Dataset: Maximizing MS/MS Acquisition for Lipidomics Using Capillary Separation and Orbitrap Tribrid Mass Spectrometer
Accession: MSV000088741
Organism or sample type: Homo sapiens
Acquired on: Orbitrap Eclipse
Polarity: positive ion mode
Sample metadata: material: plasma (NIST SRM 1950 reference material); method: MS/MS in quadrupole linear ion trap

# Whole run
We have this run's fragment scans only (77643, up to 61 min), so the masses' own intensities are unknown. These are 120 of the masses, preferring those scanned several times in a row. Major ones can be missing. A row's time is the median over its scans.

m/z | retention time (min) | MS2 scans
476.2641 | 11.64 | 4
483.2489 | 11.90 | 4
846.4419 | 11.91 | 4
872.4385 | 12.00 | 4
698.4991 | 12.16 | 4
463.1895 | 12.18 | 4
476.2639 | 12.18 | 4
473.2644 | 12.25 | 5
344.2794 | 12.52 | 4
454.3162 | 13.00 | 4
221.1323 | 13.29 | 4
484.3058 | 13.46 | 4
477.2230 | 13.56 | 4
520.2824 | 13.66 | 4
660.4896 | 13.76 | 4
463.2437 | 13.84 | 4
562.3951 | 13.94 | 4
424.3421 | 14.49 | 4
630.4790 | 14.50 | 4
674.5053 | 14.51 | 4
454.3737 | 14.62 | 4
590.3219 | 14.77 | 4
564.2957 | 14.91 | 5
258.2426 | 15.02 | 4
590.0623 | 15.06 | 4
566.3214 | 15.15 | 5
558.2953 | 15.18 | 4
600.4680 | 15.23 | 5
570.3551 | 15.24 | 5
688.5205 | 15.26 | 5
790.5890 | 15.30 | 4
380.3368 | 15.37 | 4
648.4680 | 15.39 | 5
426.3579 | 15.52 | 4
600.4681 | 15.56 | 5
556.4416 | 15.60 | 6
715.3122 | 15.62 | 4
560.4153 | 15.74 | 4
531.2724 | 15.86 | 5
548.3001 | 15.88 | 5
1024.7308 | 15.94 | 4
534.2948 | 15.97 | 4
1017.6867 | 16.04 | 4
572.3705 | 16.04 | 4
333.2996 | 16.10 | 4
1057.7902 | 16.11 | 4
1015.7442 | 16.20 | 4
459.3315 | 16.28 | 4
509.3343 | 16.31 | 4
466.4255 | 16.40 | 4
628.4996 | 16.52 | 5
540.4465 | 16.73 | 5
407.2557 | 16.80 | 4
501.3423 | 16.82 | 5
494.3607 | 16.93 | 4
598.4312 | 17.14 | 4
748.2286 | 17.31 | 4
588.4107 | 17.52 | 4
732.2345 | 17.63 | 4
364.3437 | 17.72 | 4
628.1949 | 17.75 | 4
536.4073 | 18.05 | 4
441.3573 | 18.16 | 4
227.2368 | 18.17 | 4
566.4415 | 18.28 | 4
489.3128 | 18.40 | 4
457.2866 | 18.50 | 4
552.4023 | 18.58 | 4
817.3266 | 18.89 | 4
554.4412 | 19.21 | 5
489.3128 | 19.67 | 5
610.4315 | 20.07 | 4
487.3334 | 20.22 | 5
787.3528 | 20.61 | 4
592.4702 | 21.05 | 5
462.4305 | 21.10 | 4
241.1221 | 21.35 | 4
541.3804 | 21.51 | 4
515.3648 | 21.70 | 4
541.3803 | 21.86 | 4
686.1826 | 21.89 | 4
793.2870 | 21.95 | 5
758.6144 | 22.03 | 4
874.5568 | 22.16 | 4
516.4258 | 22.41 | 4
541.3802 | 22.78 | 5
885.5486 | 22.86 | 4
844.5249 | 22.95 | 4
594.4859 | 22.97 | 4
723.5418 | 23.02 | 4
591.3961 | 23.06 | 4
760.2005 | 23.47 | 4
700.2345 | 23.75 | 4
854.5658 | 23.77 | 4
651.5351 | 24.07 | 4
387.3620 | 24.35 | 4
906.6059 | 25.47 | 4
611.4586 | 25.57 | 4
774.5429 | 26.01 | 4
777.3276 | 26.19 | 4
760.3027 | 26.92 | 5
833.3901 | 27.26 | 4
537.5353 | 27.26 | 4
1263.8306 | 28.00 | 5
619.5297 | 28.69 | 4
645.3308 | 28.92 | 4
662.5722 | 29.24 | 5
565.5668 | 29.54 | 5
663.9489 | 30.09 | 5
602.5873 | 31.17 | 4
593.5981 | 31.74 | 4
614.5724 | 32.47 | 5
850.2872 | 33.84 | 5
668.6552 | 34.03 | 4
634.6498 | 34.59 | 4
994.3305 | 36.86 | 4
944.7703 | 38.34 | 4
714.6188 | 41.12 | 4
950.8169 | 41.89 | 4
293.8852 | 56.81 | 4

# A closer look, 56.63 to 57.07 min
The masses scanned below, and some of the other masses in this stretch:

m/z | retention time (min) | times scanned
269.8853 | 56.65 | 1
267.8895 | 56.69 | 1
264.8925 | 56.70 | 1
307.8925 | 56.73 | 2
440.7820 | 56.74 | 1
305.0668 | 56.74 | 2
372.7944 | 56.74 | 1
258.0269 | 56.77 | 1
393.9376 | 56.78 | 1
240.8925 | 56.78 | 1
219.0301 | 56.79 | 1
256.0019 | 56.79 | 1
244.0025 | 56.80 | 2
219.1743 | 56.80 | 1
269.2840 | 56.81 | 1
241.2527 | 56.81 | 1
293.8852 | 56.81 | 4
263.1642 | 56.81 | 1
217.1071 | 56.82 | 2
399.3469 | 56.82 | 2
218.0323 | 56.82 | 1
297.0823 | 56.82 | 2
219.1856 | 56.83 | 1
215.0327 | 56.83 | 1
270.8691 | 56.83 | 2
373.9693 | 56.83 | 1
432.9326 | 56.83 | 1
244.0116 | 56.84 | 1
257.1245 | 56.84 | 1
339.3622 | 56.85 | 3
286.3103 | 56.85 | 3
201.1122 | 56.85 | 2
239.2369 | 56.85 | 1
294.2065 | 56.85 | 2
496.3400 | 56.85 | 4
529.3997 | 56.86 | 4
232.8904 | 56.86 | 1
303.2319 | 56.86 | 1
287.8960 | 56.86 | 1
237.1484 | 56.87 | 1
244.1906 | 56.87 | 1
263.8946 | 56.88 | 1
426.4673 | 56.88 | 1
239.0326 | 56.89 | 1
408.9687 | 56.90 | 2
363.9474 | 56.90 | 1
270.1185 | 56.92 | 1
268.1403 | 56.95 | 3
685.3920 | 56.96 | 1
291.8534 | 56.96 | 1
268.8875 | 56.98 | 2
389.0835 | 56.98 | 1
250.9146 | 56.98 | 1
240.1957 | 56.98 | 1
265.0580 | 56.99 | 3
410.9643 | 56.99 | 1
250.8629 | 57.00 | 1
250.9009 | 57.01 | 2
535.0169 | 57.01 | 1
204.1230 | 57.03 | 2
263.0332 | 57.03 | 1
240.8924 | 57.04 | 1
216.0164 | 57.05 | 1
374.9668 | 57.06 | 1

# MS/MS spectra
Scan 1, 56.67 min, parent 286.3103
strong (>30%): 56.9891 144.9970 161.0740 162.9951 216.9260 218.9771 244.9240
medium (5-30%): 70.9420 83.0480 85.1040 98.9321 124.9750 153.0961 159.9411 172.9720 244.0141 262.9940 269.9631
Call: Tentative composition C18H40NO+. Some main peaks are unassigned, so the spectrum may be mixed.

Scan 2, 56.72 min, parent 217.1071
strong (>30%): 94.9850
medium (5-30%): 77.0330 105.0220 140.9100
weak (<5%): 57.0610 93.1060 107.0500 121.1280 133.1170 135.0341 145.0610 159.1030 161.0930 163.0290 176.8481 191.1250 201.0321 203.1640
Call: Tentative composition C10H17O5+. Another ion of the same compound would help confirm this. Some main peaks are unassigned, so the spectrum may be mixed.

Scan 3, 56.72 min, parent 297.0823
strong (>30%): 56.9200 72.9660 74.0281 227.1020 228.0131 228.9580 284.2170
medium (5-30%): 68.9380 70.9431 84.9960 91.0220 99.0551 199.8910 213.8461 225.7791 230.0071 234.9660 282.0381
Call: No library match. Formula: undetermined.

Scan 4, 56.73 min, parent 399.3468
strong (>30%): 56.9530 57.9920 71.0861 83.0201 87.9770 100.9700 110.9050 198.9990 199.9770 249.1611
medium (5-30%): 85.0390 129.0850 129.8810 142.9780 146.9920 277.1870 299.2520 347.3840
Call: Tentative composition C24H47O4+. Some main peaks are unassigned, so the spectrum may be mixed.

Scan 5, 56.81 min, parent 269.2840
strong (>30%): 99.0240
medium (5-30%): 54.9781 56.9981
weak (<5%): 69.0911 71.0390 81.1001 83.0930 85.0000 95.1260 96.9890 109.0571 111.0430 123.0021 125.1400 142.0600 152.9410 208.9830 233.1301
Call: Tentative composition C18H37O+. A better scan would help confirm this.

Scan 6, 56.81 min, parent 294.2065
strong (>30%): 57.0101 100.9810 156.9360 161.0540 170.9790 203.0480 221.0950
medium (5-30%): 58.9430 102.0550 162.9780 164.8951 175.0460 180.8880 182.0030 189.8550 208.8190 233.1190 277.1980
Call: Tentative composition C17H28NO3+. Some main peaks are unassigned, so the spectrum may be mixed.

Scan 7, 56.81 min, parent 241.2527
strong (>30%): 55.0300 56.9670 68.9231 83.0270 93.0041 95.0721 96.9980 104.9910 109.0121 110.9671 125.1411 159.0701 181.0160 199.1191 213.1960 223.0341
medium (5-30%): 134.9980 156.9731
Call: Tentative composition C16H33O+. Some main peaks are unassigned, so the spectrum may be mixed.

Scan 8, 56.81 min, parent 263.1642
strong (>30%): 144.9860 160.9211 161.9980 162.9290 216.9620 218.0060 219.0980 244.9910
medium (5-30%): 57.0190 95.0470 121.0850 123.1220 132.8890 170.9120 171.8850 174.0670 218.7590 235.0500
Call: Tentative composition C16H23O3+. Some main peaks are unassigned, so the spectrum may be mixed.

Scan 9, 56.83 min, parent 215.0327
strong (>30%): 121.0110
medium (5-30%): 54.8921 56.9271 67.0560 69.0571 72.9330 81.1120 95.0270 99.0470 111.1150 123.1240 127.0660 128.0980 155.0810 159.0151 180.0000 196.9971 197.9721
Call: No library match. Formula: undetermined.

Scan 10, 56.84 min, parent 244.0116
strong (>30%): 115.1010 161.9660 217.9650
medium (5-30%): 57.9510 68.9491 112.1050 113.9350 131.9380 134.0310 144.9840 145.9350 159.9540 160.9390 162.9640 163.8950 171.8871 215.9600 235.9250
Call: Reads as inorganic or metal-containing ion. Confidence 0.65.

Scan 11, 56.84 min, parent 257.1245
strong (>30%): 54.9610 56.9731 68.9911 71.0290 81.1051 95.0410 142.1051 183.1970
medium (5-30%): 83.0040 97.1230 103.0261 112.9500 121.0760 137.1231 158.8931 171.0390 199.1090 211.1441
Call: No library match. Formula: undetermined.

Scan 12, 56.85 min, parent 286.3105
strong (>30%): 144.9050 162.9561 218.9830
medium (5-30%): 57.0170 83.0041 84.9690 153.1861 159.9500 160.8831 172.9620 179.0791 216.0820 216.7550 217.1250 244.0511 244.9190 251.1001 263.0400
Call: Tentative composition C18H40NO+. Some main peaks are unassigned, so the spectrum may be mixed.

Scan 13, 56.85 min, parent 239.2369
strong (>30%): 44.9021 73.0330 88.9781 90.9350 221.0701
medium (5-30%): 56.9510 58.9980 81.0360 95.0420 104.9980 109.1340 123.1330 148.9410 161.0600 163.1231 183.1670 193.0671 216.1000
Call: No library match. Formula: undetermined.

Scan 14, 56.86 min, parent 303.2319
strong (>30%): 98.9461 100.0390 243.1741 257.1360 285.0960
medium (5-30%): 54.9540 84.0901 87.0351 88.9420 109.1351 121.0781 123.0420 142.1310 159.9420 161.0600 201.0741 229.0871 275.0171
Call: Tentative composition C20H31O2+. Some main peaks are unassigned, so the spectrum may be mixed.

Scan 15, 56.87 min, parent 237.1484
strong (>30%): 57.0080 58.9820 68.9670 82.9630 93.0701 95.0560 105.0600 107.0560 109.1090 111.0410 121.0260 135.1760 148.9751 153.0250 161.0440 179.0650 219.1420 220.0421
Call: Tentative composition C14H21O3+. Some main peaks are unassigned, so the spectrum may be mixed.

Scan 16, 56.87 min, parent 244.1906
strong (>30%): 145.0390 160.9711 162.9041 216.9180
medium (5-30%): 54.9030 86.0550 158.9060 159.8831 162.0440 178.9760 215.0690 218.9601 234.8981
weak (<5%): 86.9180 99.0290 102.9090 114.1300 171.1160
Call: Tentative composition C13H26NO3+. Some main peaks are unassigned, so the spectrum may be mixed.

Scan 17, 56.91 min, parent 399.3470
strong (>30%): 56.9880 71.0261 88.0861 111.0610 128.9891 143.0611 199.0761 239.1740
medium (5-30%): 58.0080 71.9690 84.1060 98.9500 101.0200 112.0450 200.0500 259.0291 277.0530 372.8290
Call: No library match. Formula: undetermined.

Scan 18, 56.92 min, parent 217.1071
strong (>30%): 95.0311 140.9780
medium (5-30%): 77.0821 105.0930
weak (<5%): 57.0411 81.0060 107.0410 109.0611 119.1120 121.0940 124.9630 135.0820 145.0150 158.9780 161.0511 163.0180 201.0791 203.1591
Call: Tentative composition C10H17O5+. Another ion of the same compound would help confirm this. Some main peaks are unassigned, so the spectrum may be mixed.

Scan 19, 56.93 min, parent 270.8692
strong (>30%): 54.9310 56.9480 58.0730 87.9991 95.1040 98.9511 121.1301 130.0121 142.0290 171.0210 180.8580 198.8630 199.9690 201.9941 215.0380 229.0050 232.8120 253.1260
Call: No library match. Formula: undetermined.

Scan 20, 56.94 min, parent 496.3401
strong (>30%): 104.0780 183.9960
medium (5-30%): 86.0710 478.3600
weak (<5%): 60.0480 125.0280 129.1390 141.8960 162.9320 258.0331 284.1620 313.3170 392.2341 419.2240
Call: Tentative composition C24H51NO7P+. A better scan would help confirm this.

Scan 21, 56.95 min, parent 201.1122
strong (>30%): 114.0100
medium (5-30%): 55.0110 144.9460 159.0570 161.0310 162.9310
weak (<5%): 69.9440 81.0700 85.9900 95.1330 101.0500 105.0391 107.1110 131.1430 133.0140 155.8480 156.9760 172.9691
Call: Tentative composition C10H17O4+. Another ion of the same compound would help confirm this. Some main peaks are unassigned, so the spectrum may be mixed.

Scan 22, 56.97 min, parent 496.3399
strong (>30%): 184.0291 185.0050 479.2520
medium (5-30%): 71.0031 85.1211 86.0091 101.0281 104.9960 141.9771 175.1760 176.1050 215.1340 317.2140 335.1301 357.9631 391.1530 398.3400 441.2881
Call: The ion is C24H51NO7P+. A better scan would help confirm this. Some main peaks are unassigned, so the spectrum may be mixed.

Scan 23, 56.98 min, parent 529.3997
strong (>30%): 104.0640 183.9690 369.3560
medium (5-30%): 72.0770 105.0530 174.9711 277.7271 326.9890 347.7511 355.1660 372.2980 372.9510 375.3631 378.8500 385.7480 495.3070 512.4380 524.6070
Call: Tentative composition C32H53N2O4+. Some main peaks are unassigned, so the spectrum may be mixed.

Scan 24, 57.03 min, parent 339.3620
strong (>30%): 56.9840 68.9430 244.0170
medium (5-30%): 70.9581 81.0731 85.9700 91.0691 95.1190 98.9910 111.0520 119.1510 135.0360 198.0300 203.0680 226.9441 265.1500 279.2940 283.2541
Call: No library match. Formula: undetermined.

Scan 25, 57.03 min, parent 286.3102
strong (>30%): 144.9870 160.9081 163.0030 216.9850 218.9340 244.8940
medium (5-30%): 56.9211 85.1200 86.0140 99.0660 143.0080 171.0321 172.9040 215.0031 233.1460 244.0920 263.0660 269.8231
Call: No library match. Formula: undetermined.

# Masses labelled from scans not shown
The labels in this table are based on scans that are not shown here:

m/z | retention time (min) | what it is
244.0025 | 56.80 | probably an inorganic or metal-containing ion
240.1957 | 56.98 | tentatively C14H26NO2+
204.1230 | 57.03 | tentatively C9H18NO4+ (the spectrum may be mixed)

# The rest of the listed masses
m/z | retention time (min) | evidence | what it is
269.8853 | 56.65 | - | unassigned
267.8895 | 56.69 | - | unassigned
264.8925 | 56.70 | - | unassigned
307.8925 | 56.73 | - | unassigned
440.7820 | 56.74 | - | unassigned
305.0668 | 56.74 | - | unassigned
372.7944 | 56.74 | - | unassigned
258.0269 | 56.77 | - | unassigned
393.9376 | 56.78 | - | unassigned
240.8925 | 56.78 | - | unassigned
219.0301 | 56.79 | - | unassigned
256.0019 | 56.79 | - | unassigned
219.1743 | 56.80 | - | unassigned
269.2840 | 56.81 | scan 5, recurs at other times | tentatively C18H37O+ (perhaps background, or a peak's tail)
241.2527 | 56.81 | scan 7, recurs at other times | tentatively C16H33O+ (the spectrum may be mixed) (perhaps background, or a peak's tail)
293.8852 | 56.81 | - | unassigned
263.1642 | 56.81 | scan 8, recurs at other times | tentatively C16H23O3+ (the spectrum may be mixed) (perhaps background, or a peak's tail)
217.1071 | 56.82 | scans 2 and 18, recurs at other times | tentatively C10H17O5+ (the spectrum may be mixed) (perhaps background, or a peak's tail)
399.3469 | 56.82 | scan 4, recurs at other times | tentatively C24H47O4+ (the spectrum may be mixed) (perhaps background, or a peak's tail)
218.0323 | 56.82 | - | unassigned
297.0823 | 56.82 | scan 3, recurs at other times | unassigned (perhaps background, or a peak's tail)
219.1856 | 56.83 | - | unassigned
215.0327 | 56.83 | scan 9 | unassigned
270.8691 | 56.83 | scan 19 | unassigned
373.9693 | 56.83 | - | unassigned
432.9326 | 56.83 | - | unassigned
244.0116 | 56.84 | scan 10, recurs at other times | probably an inorganic or metal-containing ion (perhaps background, or a peak's tail)
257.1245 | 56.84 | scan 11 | unassigned
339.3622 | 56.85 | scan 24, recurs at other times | unassigned (perhaps background, or a peak's tail)
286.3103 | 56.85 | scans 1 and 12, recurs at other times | tentatively C18H40NO+ (the spectrum may be mixed) (perhaps background, or a peak's tail)
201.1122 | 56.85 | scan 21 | tentatively C10H17O4+ (the spectrum may be mixed)
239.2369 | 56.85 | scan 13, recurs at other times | unassigned (perhaps background, or a peak's tail)
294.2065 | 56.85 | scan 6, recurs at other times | tentatively C17H28NO3+ (the spectrum may be mixed) (perhaps background, or a peak's tail)
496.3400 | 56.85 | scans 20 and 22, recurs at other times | tentatively C24H51NO7P+ (perhaps background, or a peak's tail)
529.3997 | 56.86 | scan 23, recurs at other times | tentatively C32H53N2O4+ (the spectrum may be mixed) (perhaps background, or a peak's tail)
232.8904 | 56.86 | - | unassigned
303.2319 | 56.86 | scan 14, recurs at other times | tentatively C20H31O2+ (the spectrum may be mixed) (perhaps background, or a peak's tail)
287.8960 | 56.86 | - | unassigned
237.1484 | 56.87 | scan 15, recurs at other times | tentatively C14H21O3+ (the spectrum may be mixed) (perhaps background, or a peak's tail)
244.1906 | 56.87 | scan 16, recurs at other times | tentatively C13H26NO3+ (the spectrum may be mixed) (perhaps background, or a peak's tail)
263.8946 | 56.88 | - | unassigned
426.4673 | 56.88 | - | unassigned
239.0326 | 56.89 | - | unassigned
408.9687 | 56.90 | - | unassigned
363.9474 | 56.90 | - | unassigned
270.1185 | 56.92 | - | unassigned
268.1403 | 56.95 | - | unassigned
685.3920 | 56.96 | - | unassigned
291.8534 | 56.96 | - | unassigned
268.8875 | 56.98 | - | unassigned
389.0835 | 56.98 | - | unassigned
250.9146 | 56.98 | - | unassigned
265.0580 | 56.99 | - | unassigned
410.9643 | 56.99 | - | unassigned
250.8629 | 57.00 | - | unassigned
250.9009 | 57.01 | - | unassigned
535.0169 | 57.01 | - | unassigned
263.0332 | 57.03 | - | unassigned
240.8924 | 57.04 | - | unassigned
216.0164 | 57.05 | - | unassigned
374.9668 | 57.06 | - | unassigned